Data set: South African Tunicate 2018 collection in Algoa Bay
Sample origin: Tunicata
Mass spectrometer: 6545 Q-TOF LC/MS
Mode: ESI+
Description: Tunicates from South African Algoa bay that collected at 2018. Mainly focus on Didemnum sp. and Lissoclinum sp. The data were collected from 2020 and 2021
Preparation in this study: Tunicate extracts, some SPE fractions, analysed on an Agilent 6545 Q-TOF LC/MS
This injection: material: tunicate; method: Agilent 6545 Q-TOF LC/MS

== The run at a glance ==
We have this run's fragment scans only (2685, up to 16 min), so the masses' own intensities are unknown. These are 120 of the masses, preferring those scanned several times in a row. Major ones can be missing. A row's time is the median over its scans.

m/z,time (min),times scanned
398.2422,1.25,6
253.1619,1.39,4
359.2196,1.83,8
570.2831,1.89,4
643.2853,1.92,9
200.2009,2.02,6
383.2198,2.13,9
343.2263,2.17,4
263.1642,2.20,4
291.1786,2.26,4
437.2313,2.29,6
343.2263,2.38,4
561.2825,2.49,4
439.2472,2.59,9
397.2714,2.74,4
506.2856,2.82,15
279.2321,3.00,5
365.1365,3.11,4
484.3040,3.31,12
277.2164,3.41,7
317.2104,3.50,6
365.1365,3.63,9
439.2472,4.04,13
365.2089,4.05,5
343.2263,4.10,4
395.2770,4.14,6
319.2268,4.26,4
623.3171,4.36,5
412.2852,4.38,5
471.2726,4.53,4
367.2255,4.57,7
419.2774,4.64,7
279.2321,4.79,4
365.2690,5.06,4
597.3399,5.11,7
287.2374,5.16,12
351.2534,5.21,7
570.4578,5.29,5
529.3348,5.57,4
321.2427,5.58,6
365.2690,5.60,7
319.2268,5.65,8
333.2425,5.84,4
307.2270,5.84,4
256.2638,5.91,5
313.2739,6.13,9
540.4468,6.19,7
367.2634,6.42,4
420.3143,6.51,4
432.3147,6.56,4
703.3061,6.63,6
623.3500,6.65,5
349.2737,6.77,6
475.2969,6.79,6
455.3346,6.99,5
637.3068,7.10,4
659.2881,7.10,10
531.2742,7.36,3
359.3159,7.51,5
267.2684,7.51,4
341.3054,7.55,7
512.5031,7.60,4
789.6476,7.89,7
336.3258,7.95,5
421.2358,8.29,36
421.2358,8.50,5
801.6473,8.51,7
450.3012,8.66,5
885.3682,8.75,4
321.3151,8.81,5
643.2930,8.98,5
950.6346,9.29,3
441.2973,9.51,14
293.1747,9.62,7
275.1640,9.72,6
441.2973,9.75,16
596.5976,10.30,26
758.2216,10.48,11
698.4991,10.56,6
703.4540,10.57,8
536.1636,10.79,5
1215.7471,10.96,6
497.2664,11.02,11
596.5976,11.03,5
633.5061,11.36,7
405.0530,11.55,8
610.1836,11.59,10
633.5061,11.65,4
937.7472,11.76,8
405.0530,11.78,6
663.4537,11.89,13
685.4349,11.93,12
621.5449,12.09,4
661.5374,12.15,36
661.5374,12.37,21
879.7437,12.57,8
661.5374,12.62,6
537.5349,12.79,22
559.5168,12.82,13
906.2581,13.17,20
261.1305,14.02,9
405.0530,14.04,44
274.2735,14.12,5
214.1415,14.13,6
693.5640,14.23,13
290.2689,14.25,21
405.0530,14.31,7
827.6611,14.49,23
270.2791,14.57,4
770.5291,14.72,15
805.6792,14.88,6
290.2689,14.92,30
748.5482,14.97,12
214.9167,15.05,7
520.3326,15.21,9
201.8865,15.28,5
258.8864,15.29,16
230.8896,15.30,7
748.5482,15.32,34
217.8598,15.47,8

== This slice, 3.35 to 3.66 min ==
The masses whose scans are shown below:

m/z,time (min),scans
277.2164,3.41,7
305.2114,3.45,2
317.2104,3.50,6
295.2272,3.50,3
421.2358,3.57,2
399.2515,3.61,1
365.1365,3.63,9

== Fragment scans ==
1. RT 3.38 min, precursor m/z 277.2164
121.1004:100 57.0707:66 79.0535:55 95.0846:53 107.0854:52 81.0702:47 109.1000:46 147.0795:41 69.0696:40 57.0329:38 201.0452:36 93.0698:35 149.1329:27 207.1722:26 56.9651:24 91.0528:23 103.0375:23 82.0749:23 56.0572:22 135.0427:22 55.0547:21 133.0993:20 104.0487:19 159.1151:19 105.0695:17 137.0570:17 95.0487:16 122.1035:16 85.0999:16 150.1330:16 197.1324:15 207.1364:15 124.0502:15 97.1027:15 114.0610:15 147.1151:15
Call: Ion formula C18H29O2+; adduct and structure open.
Assigned peaks: m/z 197.1324 C15H17+; m/z 149.1329 C11H17+ loss of C7H12O2; m/z 147.0795 C10H11O+ loss of C8H18O; m/z 121.1004 C9H13+ loss of C9H16O2; m/z 107.0854 C8H11+ loss of C10H18O2; m/z 105.0695 C8H9+ loss of C10H20O2; m/z 95.0846 C7H11+ loss of C11H18O2; m/z 95.0487 C6H7O+ loss of C12H22O; m/z 93.0698 C7H9+ loss of C11H20O2; m/z 81.0702 C6H9+ loss of C12H20O2; m/z 79.0535 C6H7+ loss of C12H22O2; m/z 69.0696 C5H9+; m/z 57.0707 C4H9+; m/z 57.0329 C3H5O+; m/z 55.0547 C4H7+

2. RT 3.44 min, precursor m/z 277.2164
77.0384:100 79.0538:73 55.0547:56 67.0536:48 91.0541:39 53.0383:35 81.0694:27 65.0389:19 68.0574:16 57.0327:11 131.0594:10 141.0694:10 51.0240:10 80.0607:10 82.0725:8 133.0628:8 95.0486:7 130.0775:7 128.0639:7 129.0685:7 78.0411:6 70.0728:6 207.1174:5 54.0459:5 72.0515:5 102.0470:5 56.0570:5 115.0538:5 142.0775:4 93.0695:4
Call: Likely formula C18H28O2 ([M+H]+, ion C18H29O2+). Class: Fatty Acyls.
Assigned peaks: m/z 141.0694 C11H9+; m/z 115.0538 C9H7+; m/z 95.0486 C6H7O+ loss of C12H22O; m/z 93.0695 C7H9+ loss of C11H20O2; m/z 91.0541 C7H7+ loss of C11H22O2; m/z 81.0694 C6H9+ loss of C12H20O2; m/z 79.0538 C6H7+ loss of C12H22O2; m/z 77.0384 C6H5+; m/z 67.0536 C5H7+; m/z 65.0389 C5H5+; m/z 57.0327 C3H5O+; m/z 55.0547 C4H7+; m/z 53.0383 C4H5+

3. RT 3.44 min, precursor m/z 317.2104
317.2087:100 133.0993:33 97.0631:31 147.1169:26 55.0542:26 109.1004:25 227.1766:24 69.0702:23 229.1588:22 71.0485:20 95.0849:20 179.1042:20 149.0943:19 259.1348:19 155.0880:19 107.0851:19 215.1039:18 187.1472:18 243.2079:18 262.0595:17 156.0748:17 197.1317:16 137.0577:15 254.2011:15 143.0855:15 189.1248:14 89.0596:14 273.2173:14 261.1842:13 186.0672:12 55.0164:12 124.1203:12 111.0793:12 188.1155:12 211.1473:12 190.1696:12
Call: Ion formula probably C18H30NaO3+. Another ion of the same compound would help confirm this.
Assigned peaks: m/z 317.2087 precursor; m/z 273.2173 C17H30NaO+ loss of CO2; m/z 261.1842 C17H25O2+; m/z 229.1588 C16H21O+; m/z 215.1039 C12H16NaO2+ loss of C6H14O; m/z 211.1473 C16H19+; m/z 197.1317 C15H17+; m/z 189.1248 C11H18NaO+ loss of C7H12O2; m/z 187.1472 C14H19+; m/z 179.1042 C9H16NaO2+ loss of C9H14O; m/z 149.0943 C8H14NaO+ loss of C10H16O2; m/z 147.1169 C11H15+ loss of C7H15NaO3; m/z 143.0855 C11H11+; m/z 137.0577 C6H10NaO2+ loss of C12H20O; m/z 109.1004 C8H13+; m/z 107.0851 C8H11+; m/z 97.0631 C4H10NaO+; m/z 95.0849 C7H11+; m/z 71.0485 C4H7O+; m/z 69.0702 C5H9+; m/z 55.0542 C4H7+; m/z 55.0164 CH4NaO+

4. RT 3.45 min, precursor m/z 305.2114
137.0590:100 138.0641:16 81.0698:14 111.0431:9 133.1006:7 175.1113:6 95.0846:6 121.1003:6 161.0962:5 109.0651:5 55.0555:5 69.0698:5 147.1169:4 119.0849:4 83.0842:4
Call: Ion formula C19H29O3+; adduct and structure open.
Assigned peaks: m/z 175.1113 C12H15O+ loss of C7H14O2; m/z 161.0962 C11H13O+ loss of C8H16O2; m/z 147.1169 C11H15+ loss of C8H14O3; m/z 137.0590 C8H9O2+ loss of C11H20O; m/z 133.1006 C10H13+ loss of C9H16O3; m/z 121.1003 C9H13+ loss of C10H16O3; m/z 119.0849 C9H11+ loss of C10H18O3; m/z 111.0431 C6H7O2+ loss of C13H22O; m/z 109.0651 C7H9O+ loss of C12H20O2; m/z 95.0846 C7H11+; m/z 81.0698 C6H9+; m/z 69.0698 C5H9+

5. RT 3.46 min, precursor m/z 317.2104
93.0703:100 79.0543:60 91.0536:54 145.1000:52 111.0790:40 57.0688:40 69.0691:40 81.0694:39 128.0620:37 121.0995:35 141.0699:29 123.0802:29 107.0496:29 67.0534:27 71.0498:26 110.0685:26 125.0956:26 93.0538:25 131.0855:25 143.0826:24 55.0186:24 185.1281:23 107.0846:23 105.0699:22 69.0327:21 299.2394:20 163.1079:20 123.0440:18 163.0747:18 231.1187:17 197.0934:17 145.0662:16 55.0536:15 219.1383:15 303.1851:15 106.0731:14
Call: Likely formula C20H28O3 ([M+H]+, ion C20H29O3+).
Candidates for C20H28O3 [M+H]+, with the chance of each: CCC=CCC=CC=CC=CC1OC(=O)CCCC=CCC1O, p=6%; C=CC1(C)CC2CCC3C(C)(C(=O)O)CCCC3(C)C2=CC1=O, p=5%; none of these, p=89%
Assigned peaks: m/z 219.1383 C14H19O2+ loss of C6H10O; m/z 163.0747 C10H11O2+ loss of C10H18O; m/z 141.0699 C11H9+ loss of C9H20O3; m/z 131.0855 C10H11+ loss of C10H18O3; m/z 128.0620 C10H8+•; m/z 125.0956 C8H13O+ loss of C12H16O2; m/z 123.0802 C8H11O+ loss of C12H18O2; m/z 123.0440 C7H7O2+ loss of C13H22O; m/z 107.0846 C8H11+; m/z 107.0496 C7H7O+; m/z 105.0699 C8H9+; m/z 93.0703 C7H9+; m/z 93.0538 C3H9O3+; m/z 91.0536 C7H7+; m/z 81.0694 C6H9+; m/z 79.0543 C6H7+; m/z 71.0498 C4H7O+; m/z 69.0691 C5H9+; m/z 69.0327 C4H5O+; m/z 67.0534 C5H7+; m/z 55.0536 C4H7+; m/z 55.0186 C3H3O+

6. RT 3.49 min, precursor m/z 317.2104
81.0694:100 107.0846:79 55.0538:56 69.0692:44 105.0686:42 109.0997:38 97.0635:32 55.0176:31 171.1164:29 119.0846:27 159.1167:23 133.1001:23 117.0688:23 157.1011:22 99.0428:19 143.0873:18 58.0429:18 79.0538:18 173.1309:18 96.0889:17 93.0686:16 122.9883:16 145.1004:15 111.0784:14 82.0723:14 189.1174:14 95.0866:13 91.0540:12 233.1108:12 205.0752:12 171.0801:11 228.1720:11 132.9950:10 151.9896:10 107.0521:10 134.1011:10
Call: Ion formula C18H30NaO3+; adduct and structure open. Another ion of the same compound would help confirm this.
Assigned peaks: m/z 171.1164 C13H15+; m/z 159.1167 C12H15+; m/z 157.1011 C12H13+; m/z 145.1004 C11H13+; m/z 133.1001 C10H13+ loss of C8H17NaO3; m/z 119.0846 C9H11+ loss of C9H19NaO3; m/z 111.0784 C5H12NaO+; m/z 107.0846 C8H11+; m/z 91.0540 C7H7+; m/z 81.0694 C6H9+; m/z 79.0538 C6H7+; m/z 69.0692 C5H9+; m/z 55.0538 C4H7+; m/z 55.0176 C3H3O+

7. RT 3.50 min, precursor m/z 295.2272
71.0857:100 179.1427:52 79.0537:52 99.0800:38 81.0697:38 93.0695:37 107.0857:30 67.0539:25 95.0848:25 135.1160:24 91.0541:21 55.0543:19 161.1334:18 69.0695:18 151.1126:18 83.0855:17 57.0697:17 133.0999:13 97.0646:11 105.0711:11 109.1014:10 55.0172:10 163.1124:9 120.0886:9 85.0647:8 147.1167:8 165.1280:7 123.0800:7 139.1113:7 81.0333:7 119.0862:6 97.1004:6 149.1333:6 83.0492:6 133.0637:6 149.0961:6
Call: [M+H]+ of FA 18:3;O, C18H30O3; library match, given at the level the spectrum supports. Only the carbons, unsaturation and extra oxygens of the chain are known.
Assigned peaks: m/z 179.1427 C12H19O+ loss of C6H12O2; m/z 163.1124 C11H15O+ loss of C7H16O2; m/z 161.1334 C12H17+ loss of C6H14O3; m/z 151.1126 C10H15O+ loss of C8H16O2; m/z 149.1333 C11H17+ loss of C7H14O3; m/z 147.1167 C11H15+ loss of C7H16O3; m/z 135.1160 C10H15+ loss of C8H16O3; m/z 123.0800 C8H11O+ loss of C10H20O2; m/z 119.0862 C9H11+ loss of C9H20O3; m/z 109.1014 C8H13+ loss of C10H18O3; m/z 107.0857 C8H11+ loss of C10H20O3; m/z 99.0800 C6H11O+ loss of C12H20O2; m/z 97.1004 C7H13+ loss of C11H18O3; m/z 97.0646 C6H9O+ loss of C12H22O2; m/z 95.0848 C7H11+; m/z 93.0695 C7H9+; m/z 91.0541 C7H7+; m/z 85.0647 C5H9O+; m/z 83.0855 C6H11+; m/z 83.0492 C5H7O+; m/z 81.0697 C6H9+; m/z 81.0333 C5H5O+; m/z 79.0537 C6H7+; m/z 71.0857 C5H11+; m/z 69.0695 C5H9+; m/z 67.0539 C5H7+; m/z 57.0697 C4H9+; m/z 55.0543 C4H7+

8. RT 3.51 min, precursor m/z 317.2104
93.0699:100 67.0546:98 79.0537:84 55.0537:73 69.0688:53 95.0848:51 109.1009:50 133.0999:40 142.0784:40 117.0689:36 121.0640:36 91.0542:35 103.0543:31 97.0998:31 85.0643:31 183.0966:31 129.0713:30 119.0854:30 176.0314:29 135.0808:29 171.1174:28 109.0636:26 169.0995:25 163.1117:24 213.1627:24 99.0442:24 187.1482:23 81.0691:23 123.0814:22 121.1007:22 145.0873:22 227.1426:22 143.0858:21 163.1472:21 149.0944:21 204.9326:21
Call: Appears at about the same time as scan 7, and the two masses fit one molecule, C18H30O3, as [M+H]+ there and [M+Na]+ here. The ion is then C18H30NaO3+.
Assigned peaks: m/z 213.1627 C16H21+; m/z 187.1482 C14H19+; m/z 171.1174 C13H15+; m/z 163.1472 C12H19+ loss of C6H11NaO3; m/z 163.1117 C11H15O+ loss of C7H15NaO2; m/z 149.0944 C8H14NaO+ loss of C10H16O2; m/z 143.0858 C11H11+; m/z 142.0784 C11H10+•; m/z 135.0808 C9H11O+ loss of C9H19NaO2; m/z 121.1007 C9H13+ loss of C9H17NaO3; m/z 121.0640 C8H9O+ loss of C10H21NaO2; m/z 119.0854 C9H11+ loss of C9H19NaO3; m/z 117.0689 C9H9+; m/z 109.1009 C8H13+; m/z 103.0543 C8H7+; m/z 99.0442 C5H7O2+; m/z 95.0848 C7H11+; m/z 93.0699 C7H9+; m/z 91.0542 C7H7+; m/z 85.0643 C5H9O+; m/z 81.0691 C6H9+; m/z 79.0537 C6H7+; m/z 67.0546 C5H7+; m/z 55.0537 C4H7+

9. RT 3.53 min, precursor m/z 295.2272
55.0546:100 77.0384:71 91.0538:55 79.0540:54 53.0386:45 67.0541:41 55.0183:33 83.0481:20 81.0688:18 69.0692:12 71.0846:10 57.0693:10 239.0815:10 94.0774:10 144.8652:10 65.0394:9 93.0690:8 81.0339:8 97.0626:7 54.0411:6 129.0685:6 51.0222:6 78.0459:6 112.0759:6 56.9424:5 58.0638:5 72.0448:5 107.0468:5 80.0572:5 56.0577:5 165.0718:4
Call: Likely formula C18H30O3 ([M+H]+, ion C18H31O3+).
Assigned peaks: m/z 93.0690 C7H9+; m/z 91.0538 C7H7+; m/z 81.0688 C6H9+; m/z 81.0339 C5H5O+; m/z 79.0540 C6H7+; m/z 77.0384 C6H5+; m/z 71.0846 C5H11+; m/z 69.0692 C5H9+; m/z 67.0541 C5H7+; m/z 65.0394 C5H5+; m/z 57.0693 C4H9+; m/z 55.0546 C4H7+; m/z 55.0183 C3H3O+; m/z 53.0386 C4H5+; m/z 51.0222 C4H3+

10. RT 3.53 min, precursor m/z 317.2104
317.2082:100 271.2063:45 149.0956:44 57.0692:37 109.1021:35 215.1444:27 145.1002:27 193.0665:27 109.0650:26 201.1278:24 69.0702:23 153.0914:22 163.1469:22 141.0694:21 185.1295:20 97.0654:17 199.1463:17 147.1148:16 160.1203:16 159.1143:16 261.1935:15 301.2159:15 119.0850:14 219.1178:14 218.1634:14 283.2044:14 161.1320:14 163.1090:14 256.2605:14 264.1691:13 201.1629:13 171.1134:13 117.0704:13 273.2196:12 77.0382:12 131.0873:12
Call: Comes out with scan 7, and together they fit one molecule, C18H30O3, as [M+H]+ there and [M+Na]+ here. Without that clue: Mass differences fit CO2 to 273.2196. Candidate ion formulas, none certain: C20H29O3+ 0.83. Under C20H29O3+: assigned ions: 273.2196 C19H29O+, 271.2063 C19H27O+, 219.1178 C17H15+, 201.1629 C15H21+, 201.1278 C14H17O+, 161.1320 C12H17+, 153.0914 C9H13O2+, 149.0956 C10H13O+, 145.1002 C11H13+, 141.0694 C11H9+, 119.0850 C9H11+, 117.0704 C9H9+, 109.1021 C8H13+, 109.0650 C7H9O+, 97.0654 C6H9O+, 77.0382 C6H5+, 69.0702 C5H9+, 57.0692 C4H9+. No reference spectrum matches.

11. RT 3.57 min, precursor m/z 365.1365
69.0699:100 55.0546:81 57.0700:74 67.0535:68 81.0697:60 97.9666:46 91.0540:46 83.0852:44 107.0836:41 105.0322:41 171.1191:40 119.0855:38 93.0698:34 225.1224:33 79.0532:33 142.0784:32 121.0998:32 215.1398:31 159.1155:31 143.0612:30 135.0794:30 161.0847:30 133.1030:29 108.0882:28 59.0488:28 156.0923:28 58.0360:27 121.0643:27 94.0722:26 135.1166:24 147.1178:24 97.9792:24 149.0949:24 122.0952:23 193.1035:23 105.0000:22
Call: Ion formula probably C20H22NaO5+. A better scan would help confirm this.
Assigned peaks: m/z 156.0923 C12H12+•; m/z 142.0784 C11H10+•; m/z 135.1166 C10H15+; m/z 135.0794 C9H11O+; m/z 121.0643 C8H9O+; m/z 119.0855 C9H11+; m/z 93.0698 C7H9+; m/z 91.0540 C7H7+; m/z 83.0852 C6H11+; m/z 81.0697 C6H9+; m/z 79.0532 C6H7+; m/z 69.0699 C5H9+; m/z 67.0535 C5H7+; m/z 59.0488 C3H7O+; m/z 57.0700 C4H9+; m/z 55.0546 C4H7+

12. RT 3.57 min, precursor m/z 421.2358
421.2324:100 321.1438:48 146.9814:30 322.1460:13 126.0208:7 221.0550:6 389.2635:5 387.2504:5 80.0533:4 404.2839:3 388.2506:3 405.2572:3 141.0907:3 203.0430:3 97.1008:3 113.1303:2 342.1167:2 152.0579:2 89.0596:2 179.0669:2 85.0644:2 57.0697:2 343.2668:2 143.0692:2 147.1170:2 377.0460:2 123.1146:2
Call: By mass alone: 97.1008 C7H13+, 89.0596 C4H9O2+. No formula scored well. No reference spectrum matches.

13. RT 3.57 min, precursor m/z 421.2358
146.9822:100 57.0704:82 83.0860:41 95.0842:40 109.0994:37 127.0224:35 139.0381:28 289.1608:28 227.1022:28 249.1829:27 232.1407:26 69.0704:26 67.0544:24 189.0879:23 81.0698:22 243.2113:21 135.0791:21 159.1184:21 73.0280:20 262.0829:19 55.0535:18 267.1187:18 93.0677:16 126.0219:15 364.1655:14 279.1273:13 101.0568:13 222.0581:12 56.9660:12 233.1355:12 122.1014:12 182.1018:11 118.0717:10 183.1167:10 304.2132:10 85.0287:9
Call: By mass alone: 85.0287 C4H5O2+, 83.0860 C6H11+, 81.0698 C6H9+, 73.0280 C3H5O2+, 69.0704 C5H9+, 67.0544 C5H7+, 57.0704 C4H9+, 55.0535 C4H7+. No formula scored well. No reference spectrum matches.

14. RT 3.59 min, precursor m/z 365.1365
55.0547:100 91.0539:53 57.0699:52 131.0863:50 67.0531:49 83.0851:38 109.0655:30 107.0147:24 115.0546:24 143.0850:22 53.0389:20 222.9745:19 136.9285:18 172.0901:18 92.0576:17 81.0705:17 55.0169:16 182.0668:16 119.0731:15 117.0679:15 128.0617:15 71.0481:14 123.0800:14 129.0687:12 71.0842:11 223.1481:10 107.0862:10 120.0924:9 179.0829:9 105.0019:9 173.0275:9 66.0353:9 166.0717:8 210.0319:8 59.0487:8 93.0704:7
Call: Ion formula probably C20H22NaO5+. A better scan would help confirm this.
Assigned peaks: m/z 223.1481 C17H19+ loss of C3H3NaO5; m/z 143.0850 C11H11+; m/z 131.0863 C10H11+; m/z 128.0617 C10H8+•; m/z 123.0800 C8H11O+; m/z 115.0546 C9H7+; m/z 109.0655 C7H9O+; m/z 107.0862 C8H11+; m/z 93.0704 C7H9+; m/z 91.0539 C7H7+; m/z 83.0851 C6H11+; m/z 81.0705 C6H9+; m/z 59.0487 C3H7O+; m/z 57.0699 C4H9+; m/z 55.0547 C4H7+; m/z 55.0169 C3H3O+; m/z 53.0389 C4H5+

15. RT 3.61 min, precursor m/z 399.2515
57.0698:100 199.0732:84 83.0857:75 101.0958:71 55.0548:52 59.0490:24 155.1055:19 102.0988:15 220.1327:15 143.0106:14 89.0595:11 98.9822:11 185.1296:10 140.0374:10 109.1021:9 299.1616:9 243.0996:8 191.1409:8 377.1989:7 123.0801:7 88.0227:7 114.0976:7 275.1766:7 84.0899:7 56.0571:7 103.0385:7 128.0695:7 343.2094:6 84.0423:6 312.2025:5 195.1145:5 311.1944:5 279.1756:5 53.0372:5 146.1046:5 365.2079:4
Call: [M+H]+ of C18H39O7P. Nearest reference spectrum Tri(butoxyethyl)phosphate, CCCCOCCOP(=O)(OCCOCCCC)OCCOCCCC; the fit is partial, so an isomer is as likely. Class: Organic acids and derivatives > Organic phosphoric acids and derivatives.
Assigned peaks: m/z 299.1616 C12H28O6P+ loss of C6H12O; m/z 243.0996 C8H20O6P+ loss of C10H20O; m/z 199.0732 C6H16O5P+; m/z 143.0106 C2H8O5P+; m/z 101.0958 C6H13O+; m/z 89.0595 C4H9O2+; m/z 83.0857 C6H11+; m/z 59.0490 C3H7O+; m/z 57.0698 C4H9+; m/z 55.0548 C4H7+

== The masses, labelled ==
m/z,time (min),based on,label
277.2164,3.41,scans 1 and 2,probably C18H28O2 [M+H]+
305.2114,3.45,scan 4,C19H29O3+
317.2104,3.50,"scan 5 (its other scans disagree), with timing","probably C20H28O3 [M+H]+, though it may just be [M+Na]+ of the molecule that gives 295.2272 (putatively FA 18:3;O)"
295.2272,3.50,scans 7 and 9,"putatively FA 18:3;O, C18H30O3 [M+H]+"
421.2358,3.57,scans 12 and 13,not assigned
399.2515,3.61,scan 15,"tentatively Tri(butoxyethyl)phosphate or an isomer, C18H39O7P [M+H]+, usually a lab contaminant"
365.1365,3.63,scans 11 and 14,tentatively C20H22NaO5+